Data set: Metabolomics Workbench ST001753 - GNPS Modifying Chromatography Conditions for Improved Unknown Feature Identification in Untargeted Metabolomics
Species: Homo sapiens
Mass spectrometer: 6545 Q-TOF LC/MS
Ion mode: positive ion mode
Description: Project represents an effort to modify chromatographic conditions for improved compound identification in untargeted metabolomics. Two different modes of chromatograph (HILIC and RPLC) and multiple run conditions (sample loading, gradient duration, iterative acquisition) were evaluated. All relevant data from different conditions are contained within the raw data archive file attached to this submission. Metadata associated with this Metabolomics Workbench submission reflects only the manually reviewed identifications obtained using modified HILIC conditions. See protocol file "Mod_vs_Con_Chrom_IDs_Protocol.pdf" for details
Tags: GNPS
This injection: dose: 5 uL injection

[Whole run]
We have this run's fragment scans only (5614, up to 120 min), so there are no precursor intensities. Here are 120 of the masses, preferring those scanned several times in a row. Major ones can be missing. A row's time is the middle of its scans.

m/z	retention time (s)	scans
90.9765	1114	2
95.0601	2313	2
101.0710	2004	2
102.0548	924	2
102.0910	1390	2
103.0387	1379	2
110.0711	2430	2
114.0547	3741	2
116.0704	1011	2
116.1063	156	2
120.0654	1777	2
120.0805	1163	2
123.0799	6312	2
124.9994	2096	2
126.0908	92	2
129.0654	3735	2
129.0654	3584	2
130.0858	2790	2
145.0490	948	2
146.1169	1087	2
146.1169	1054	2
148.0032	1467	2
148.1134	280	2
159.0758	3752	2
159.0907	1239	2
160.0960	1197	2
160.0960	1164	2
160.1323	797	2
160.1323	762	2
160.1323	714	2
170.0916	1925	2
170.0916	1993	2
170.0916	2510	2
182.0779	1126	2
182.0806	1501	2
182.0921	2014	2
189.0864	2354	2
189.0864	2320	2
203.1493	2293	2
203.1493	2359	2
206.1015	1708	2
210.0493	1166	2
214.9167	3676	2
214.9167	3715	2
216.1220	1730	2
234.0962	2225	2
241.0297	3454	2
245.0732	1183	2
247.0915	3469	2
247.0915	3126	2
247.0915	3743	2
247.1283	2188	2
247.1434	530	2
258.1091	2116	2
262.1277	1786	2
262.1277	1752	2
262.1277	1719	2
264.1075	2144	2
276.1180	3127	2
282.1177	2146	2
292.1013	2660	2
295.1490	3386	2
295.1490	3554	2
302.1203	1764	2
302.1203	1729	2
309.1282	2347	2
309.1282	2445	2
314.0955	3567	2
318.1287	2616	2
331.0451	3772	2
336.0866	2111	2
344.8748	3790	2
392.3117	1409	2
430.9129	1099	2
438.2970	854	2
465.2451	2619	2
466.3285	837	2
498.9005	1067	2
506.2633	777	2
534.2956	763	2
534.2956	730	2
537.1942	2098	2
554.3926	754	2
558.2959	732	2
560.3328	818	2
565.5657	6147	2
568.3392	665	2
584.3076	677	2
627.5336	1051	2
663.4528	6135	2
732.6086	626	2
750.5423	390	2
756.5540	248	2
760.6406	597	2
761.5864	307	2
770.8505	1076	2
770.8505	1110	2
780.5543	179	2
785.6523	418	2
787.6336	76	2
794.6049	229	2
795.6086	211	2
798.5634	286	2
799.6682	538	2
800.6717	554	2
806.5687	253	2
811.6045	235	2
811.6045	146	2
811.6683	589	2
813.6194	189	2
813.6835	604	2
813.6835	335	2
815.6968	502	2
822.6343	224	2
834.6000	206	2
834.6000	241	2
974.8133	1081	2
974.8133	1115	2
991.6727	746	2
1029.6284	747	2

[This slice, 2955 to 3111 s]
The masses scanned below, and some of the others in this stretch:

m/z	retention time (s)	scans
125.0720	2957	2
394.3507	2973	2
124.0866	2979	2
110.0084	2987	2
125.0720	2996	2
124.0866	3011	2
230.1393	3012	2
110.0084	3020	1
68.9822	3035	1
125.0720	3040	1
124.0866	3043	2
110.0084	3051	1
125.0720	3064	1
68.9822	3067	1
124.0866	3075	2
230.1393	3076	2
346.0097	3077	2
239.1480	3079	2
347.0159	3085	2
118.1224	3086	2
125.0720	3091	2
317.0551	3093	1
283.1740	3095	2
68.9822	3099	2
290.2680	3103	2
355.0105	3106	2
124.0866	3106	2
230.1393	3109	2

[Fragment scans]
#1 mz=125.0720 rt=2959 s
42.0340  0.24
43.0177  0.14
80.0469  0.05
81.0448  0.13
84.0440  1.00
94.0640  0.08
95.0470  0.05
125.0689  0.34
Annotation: Ion formula C6H9N2O+; adduct and structure open. Confidence 0.91.
Peak assignments: 84.0440 C4H6NO+ (loss of C2H3N); 81.0448 C4H5N2+ (loss of C2H4O); 43.0177 C2H3O+ (loss of C4H6N2); 42.0340 C2H4N+ (loss of C4H5NO)

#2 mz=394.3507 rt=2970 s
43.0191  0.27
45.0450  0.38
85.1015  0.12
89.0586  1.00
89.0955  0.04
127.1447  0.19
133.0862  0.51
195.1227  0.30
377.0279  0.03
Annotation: Likely formula C21H44O5 ([M+NH4]+, ion C21H48NO5+). Confidence 0.90. Class: Organooxygen compounds.
Peak assignments: 195.1227 C8H19O5+ (loss of C13H29N); 85.1015 C6H13+
Candidates for C21H44O5 [M+NH4]+, with the chance of each: 2-[2-[2-(2-tridecoxyethoxy)ethoxy]ethoxy]ethanol, CCCCCCCCCCCCCOCCOCCOCCOCCO (0.16); CCCCCCCCCCCC(C)OCCOCCOCCOCCO (in silico) (0.03); none of these (0.81)

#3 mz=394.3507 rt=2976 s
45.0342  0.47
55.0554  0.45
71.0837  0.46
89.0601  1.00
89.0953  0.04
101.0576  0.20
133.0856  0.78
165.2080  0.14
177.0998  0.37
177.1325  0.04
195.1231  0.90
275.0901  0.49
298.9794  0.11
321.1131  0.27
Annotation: Likely formula C21H44O5 ([M+NH4]+, ion C21H48NO5+). A better scan would help confirm this. Confidence 0.89.
Peak assignments: 195.1231 C8H19O5+ (loss of C13H29N); 45.0342 C2H5O+
Candidates for C21H44O5 [M+NH4]+, with the chance of each: 2-[2-[2-(2-tridecoxyethoxy)ethoxy]ethoxy]ethanol, CCCCCCCCCCCCCOCCOCCOCCOCCO (0.14); CCCCCCCCCCCC(C)OCCOCCOCCOCCO (in silico) (0.03); none of these (0.83)

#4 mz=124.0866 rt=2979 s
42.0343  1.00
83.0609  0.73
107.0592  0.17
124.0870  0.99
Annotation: Ion formula C6H10N3+; adduct and structure open. Confidence 1.00.
Peak assignments: 124.0870 C6H10N3+ precursor; 107.0592 C6H7N2+ (loss of NH3); 83.0609 C4H7N2+ (loss of C2H3N); 42.0343 C2H4N+ (loss of C4H6N2)

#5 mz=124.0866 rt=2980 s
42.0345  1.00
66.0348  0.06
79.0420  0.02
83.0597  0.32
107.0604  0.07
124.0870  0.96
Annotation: Ion formula C6H10N3+; adduct and structure open. Confidence 1.00.
Peak assignments: 124.0870 C6H10N3+ precursor; 107.0604 C6H7N2+ (loss of NH3); 83.0597 C4H7N2+ (loss of C2H3N); 66.0348 C4H4N+ (loss of C2H6N2); 42.0345 C2H4N+ (loss of C4H6N2)

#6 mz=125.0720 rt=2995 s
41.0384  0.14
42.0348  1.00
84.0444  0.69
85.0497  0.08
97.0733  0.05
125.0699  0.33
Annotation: Ion formula C6H9N2O+; adduct and structure open. Confidence 0.91.
Peak assignments: 125.0699 C6H9N2O+ precursor; 84.0444 C4H6NO+ (loss of C2H3N); 42.0348 C2H4N+ (loss of C4H5NO); 41.0384 C3H5+ (loss of C3H4N2O)

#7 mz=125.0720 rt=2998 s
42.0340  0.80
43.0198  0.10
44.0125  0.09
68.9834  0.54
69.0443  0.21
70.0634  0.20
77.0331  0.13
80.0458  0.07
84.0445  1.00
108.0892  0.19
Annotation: Ion formula C6H9N2O+; adduct and structure open. Confidence 0.91.
Peak assignments: 84.0445 C4H6NO+ (loss of C2H3N); 69.0443 C3H5N2+ (loss of C3H4O); 44.0125 CH2NO+ (loss of C5H7N); 42.0340 C2H4N+ (loss of C4H5NO)

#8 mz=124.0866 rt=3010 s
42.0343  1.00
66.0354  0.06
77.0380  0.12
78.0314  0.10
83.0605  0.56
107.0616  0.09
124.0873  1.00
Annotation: Ion formula C6H10N3+; adduct and structure open. May be an in-source fragment. Confidence 1.00.
Peak assignments: 124.0873 C6H10N3+ precursor; 83.0605 C4H7N2+ (loss of C2H3N); 42.0343 C2H4N+ (loss of C4H6N2)

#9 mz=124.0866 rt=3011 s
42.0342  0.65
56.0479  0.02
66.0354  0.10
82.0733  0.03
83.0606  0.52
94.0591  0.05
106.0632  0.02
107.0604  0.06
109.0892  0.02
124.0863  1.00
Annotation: Ion formula C6H10N3+; adduct and structure open. May be an in-source fragment. Confidence 1.00.
Peak assignments: 124.0863 C6H10N3+ precursor; 107.0604 C6H7N2+ (loss of NH3); 83.0606 C4H7N2+ (loss of C2H3N); 42.0342 C2H4N+ (loss of C4H6N2)

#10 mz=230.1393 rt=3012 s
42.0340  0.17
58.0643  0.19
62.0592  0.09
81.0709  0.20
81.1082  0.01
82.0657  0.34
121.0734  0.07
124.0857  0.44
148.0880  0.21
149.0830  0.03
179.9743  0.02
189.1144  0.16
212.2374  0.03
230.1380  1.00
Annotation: Ion formula C12H16N5+; adduct and structure open. Confidence 0.94. Class: Diazines.
Peak assignments: 230.1380 C12H16N5+ precursor; 189.1144 C10H13N4+ (loss of C2H3N); 149.0830 C7H9N4+ (loss of C5H7N); 124.0857 C6H10N3+ (loss of C6H6N2); 82.0657 C5H8N+ (loss of C7H8N4); 81.0709 C6H9+ (loss of C6H7N5); 58.0643 C3H8N+ (loss of C9H8N4); 42.0340 C2H4N+ (loss of C10H12N4)

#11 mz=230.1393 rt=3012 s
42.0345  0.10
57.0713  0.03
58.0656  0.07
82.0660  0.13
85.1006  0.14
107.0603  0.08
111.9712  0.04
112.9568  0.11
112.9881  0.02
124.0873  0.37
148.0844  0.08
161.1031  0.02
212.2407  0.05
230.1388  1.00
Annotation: Ion formula C12H16N5+; adduct and structure open. Confidence 0.94. Class: Diazines.
Peak assignments: 230.1388 C12H16N5+ precursor; 124.0873 C6H10N3+ (loss of C6H6N2); 107.0603 C6H7N2+ (loss of C6H9N3); 85.1006 C6H13+ (loss of C6H3N5); 82.0660 C5H8N+ (loss of C7H8N4); 58.0656 C3H8N+ (loss of C9H8N4); 42.0345 C2H4N+ (loss of C10H12N4)

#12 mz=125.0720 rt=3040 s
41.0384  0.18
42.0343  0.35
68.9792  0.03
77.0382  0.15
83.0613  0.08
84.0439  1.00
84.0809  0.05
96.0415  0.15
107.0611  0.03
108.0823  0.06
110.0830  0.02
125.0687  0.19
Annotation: Ion formula C6H9N2O+; adduct and structure open. Confidence 0.91.
Peak assignments: 84.0439 C4H6NO+ (loss of C2H3N); 83.0613 C4H7N2+ (loss of C2H2O); 42.0343 C2H4N+ (loss of C4H5NO); 41.0384 C3H5+ (loss of C3H4N2O)

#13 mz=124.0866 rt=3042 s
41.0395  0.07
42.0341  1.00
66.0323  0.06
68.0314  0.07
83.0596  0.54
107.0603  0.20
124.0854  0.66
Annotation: Ion formula C6H10N3+; adduct and structure open. May be an in-source fragment. Confidence 1.00.
Peak assignments: 124.0854 C6H10N3+ precursor; 107.0603 C6H7N2+ (loss of NH3); 83.0596 C4H7N2+ (loss of C2H3N); 42.0341 C2H4N+ (loss of C4H6N2); 41.0395 C3H5+ (loss of C3H5N3)

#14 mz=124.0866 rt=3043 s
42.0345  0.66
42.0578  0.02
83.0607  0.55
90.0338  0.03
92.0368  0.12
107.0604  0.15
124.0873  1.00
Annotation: Ion formula C6H10N3+; adduct and structure open. May be an in-source fragment. Confidence 1.00.
Peak assignments: 124.0873 C6H10N3+ precursor; 107.0604 C6H7N2+ (loss of NH3); 92.0368 C5H4N2+•; 83.0607 C4H7N2+ (loss of C2H3N); 42.0345 C2H4N+ (loss of C4H6N2)

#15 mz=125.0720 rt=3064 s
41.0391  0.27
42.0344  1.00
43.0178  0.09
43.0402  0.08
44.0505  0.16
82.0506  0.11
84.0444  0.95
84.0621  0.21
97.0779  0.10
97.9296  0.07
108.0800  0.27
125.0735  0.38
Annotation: Ion formula C6H9N2O+; adduct and structure open. Confidence 0.91.
Peak assignments: 84.0444 C4H6NO+ (loss of C2H3N); 44.0505 C2H6N+ (loss of C4H3NO); 43.0178 C2H3O+ (loss of C4H6N2); 42.0344 C2H4N+ (loss of C4H5NO); 41.0391 C3H5+ (loss of C3H4N2O)

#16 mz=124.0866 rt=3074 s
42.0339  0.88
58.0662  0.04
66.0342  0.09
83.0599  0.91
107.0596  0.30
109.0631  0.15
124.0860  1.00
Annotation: Ion formula C6H10N3+; adduct and structure open. May be an in-source fragment. Confidence 1.00.
Peak assignments: 124.0860 C6H10N3+ precursor; 109.0631 C5H7N3+•; 107.0596 C6H7N2+ (loss of NH3); 83.0599 C4H7N2+ (loss of C2H3N); 66.0342 C4H4N+ (loss of C2H6N2); 58.0662 C3H8N+ (loss of C3H2N2); 42.0339 C2H4N+ (loss of C4H6N2)

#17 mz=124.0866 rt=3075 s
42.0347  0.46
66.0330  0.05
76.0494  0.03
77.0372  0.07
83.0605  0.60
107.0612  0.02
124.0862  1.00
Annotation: Ion formula C6H10N3+; adduct and structure open. May be an in-source fragment. Confidence 1.00.
Peak assignments: 124.0862 C6H10N3+ precursor; 83.0605 C4H7N2+ (loss of C2H3N); 66.0330 C4H4N+ (loss of C2H6N2); 42.0347 C2H4N+ (loss of C4H6N2)

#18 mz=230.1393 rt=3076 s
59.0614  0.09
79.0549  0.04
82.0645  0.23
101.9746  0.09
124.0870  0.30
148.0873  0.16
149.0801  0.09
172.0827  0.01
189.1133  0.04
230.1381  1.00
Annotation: Ion formula C12H16N5+; adduct and structure open. Confidence 0.99. Class: Diazines.
Peak assignments: 230.1381 C12H16N5+ precursor; 189.1133 C10H13N4+ (loss of C2H3N); 148.0873 C8H10N3+ (loss of C4H6N2); 124.0870 C6H10N3+ (loss of C6H6N2); 82.0645 C5H8N+ (loss of C7H8N4); 79.0549 C6H7+ (loss of C6H9N5); 59.0614 C2H7N2+ (loss of C10H9N3)

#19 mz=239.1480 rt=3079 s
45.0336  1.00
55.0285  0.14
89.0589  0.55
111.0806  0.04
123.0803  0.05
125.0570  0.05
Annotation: [M+H]+ of C10H22O6; probably pentaethylene glycol, OCCOCCOCCOCCOCCO or a near isomer. Confidence 0.79.
Peak assignments: 123.0803 C8H11O+; 89.0589 C4H9O2+ (loss of C6H14O4); 45.0336 C2H5O+ (loss of C8H18O5)
Candidates for C10H22O6 [M+H]+, with the chance of each: pentaethylene glycol, OCCOCCOCCOCCOCCO (0.38); none of these (0.62)

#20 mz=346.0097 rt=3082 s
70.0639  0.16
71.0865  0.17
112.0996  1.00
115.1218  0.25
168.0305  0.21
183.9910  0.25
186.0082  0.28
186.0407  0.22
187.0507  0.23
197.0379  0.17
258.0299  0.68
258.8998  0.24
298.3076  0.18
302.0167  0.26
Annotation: Small ions: 115.1218 C6H15N2+, 71.0865 C5H11+, 70.0639 C4H8N+. Commonly read as 70.0639 (proline immonium), though other structures fit.

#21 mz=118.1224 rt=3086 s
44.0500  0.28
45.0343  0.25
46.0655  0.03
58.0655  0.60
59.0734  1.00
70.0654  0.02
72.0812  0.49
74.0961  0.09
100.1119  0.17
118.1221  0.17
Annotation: [M+H]+ of C6H15NO, probably N,N-Diethylethanolamine, CCN(CC)CCO. Confidence 0.80. Class: Organonitrogen compounds.
Peak assignments: 118.1221 C6H16NO+ precursor; 100.1119 C6H14N+ (loss of H2O); 74.0961 C4H12N+ (loss of C2H4O); 72.0812 C4H10N+ (loss of C2H6O); 58.0655 C3H8N+ (loss of C3H8O); 45.0343 C2H5O+ (loss of C4H11N); 44.0500 C2H6N+ (loss of C4H10O)
Candidates for C6H15NO [M+H]+, with the chance of each: N,N-Diethylethanolamine, CCN(CC)CCO (0.80); none of these (0.20)

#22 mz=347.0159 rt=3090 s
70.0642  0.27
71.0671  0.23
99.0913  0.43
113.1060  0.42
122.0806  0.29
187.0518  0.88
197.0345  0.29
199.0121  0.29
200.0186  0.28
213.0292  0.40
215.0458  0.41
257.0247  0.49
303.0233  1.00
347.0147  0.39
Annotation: Small ions: 122.0806 C4H12NO3+, 113.1060 C6H13N2+, 99.0913 C5H11N2+, 70.0642 C4H8N+. Commonly read as 70.0642 (proline immonium), though other structures fit.

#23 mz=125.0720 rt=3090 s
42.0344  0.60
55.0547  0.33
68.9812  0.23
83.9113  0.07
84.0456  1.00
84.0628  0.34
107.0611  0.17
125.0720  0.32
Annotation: Mass differences fit H2O to 107.0611. Small ions: 55.0547 C4H7+, 42.0344 C2H4N+.

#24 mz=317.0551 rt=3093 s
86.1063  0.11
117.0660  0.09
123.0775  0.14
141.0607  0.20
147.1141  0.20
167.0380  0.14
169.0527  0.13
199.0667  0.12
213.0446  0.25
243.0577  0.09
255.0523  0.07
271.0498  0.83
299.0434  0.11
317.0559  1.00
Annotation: Candidate ion formulas, none certain: C10H13N4O6S+ 0.18. Mass differences fit H2O to 299.0434, CH2O2 to 271.0498.

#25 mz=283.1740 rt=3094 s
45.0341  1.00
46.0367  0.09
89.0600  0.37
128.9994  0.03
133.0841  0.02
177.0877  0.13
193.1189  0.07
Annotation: Tentatively Hexaethylene glycol, OCCOCCOCCOCCOCCOCCO (C12H26O7, [M+H]+). Confidence 0.69. Class: Organooxygen compounds.
Peak assignments: 89.0600 C4H9O2+ (loss of C8H18O5); 45.0341 C2H5O+
Candidates for C12H26O7 [M+H]+, with the chance of each: Hexaethylene glycol, OCCOCCOCCOCCOCCOCCO (0.69); none of these (0.31)

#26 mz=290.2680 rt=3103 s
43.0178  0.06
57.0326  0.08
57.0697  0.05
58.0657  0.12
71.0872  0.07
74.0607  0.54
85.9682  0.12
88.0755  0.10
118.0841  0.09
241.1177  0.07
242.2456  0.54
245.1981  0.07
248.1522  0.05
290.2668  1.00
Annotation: Likely formula C16H35NO3 ([M+H]+, ion C16H36NO3+). Confidence 0.75. Class: Organonitrogen compounds.
Peak assignments: 290.2668 C16H36NO3+ precursor; 242.2456 C15H32NO+ (loss of CH4O2); 88.0755 C4H10NO+; 74.0607 C3H8NO+; 58.0657 C3H8N+; 57.0697 C4H9+; 57.0326 C3H5O+; 43.0178 C2H3O+
Candidates for C16H35NO3 [M+H]+, with the chance of each: N,N-bis(2-hydroxyethyl)dodecan-1-amine oxide, CCCCCCCCCCCC[N+]([O-])(CCO)CCO (0.37); none of these (0.63)

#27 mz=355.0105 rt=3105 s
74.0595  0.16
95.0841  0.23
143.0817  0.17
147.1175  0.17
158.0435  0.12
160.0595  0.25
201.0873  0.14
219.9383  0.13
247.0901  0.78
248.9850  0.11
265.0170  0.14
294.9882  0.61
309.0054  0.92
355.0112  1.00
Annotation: Ion formula probably C14H16BrN2O2S+. Confidence 0.59.
Peak assignments: 355.0112 C14H16BrN2O2S+ precursor; 309.0054 C13H14BrN2S+ (loss of CH2O2); 294.9882 C12H12BrN2S+ (loss of C2H4O2); 247.0901 C13H15N2OS+ (loss of CHBrO); 147.1175 C11H15+; 143.0817 C6H11N2O2+; 95.0841 C7H11+; 74.0595 C3H8NO+

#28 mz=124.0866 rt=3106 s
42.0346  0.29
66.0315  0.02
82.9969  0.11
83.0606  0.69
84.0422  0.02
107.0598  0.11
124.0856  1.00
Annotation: Ion formula C6H10N3+; adduct and structure open. Confidence 1.00.
Peak assignments: 124.0856 C6H10N3+ precursor; 107.0598 C6H7N2+ (loss of NH3); 83.0606 C4H7N2+ (loss of C2H3N); 42.0346 C2H4N+ (loss of C4H6N2)

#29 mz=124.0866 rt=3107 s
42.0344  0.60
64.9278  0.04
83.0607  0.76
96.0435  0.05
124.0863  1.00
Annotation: Ion formula C6H10N3+; adduct and structure open. Confidence 1.00. Class: Organonitrogen compounds.
Peak assignments: 124.0863 C6H10N3+ precursor; 83.0607 C4H7N2+ (loss of C2H3N); 42.0344 C2H4N+ (loss of C4H6N2)

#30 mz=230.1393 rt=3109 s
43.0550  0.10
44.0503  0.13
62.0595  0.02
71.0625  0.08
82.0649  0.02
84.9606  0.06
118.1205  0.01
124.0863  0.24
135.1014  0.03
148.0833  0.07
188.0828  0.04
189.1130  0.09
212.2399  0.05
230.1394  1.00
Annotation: Ion formula C12H16N5+; adduct and structure open. Confidence 0.92. Class: Diazines. A better scan would help confirm this.
Peak assignments: 230.1394 C12H16N5+ precursor; 189.1130 C10H13N4+ (loss of C2H3N); 124.0863 C6H10N3+ (loss of C6H6N2); 82.0649 C5H8N+ (loss of C7H8N4); 44.0503 C2H6N+ (loss of C10H10N4); 43.0550 C3H7+ (loss of C9H9N5)

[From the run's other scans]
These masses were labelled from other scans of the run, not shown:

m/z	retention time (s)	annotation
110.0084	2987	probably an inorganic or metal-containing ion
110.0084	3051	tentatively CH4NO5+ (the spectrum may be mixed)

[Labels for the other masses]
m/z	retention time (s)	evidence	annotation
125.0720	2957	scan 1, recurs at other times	C6H9N2O+ (perhaps background, or a peak's tail)
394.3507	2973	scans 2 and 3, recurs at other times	probably C21H44O5 [M+NH4]+ (perhaps background, or a peak's tail)
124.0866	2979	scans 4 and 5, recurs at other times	C6H10N3+ (perhaps background, or a peak's tail)
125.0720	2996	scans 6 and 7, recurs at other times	C6H9N2O+ (perhaps background, or a peak's tail)
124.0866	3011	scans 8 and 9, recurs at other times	C6H10N3+ (perhaps background, or a peak's tail)
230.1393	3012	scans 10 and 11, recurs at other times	C12H16N5+ (perhaps background, or a peak's tail)
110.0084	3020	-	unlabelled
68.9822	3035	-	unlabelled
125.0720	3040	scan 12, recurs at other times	C6H9N2O+ (perhaps background, or a peak's tail)
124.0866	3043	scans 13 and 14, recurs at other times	C6H10N3+ (perhaps background, or a peak's tail)
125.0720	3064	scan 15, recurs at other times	C6H9N2O+ (perhaps background, or a peak's tail)
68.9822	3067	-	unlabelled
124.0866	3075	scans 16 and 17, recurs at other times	C6H10N3+ (perhaps background, or a peak's tail)
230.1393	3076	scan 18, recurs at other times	C12H16N5+ (perhaps background, or a peak's tail)
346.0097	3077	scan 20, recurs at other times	unlabelled (perhaps background, or a peak's tail)
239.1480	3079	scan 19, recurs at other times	likely pentaethylene glycol or an isomer, C10H22O6 [M+H]+, usually a lab contaminant (perhaps background, or a peak's tail)
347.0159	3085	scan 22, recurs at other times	unlabelled (perhaps background, or a peak's tail)
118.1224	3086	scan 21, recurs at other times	likely N,N-Diethylethanolamine, C6H15NO [M+H]+, usually a lab contaminant (perhaps background, or a peak's tail)
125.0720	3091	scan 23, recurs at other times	unlabelled (perhaps background, or a peak's tail)
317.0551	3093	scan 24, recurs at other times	unlabelled (perhaps background, or a peak's tail)
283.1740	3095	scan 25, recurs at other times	tentatively Hexaethylene glycol, C12H26O7 [M+H]+, usually a lab contaminant (perhaps background, or a peak's tail)
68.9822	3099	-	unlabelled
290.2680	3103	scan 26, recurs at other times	probably C16H35NO3 [M+H]+ (perhaps background, or a peak's tail)
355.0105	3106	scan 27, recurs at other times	tentatively C14H16BrN2O2S+ (perhaps background, or a peak's tail)
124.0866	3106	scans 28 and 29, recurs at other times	C6H10N3+ (perhaps background, or a peak's tail)
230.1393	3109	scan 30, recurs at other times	probably C12H16N5+ (perhaps background, or a peak's tail)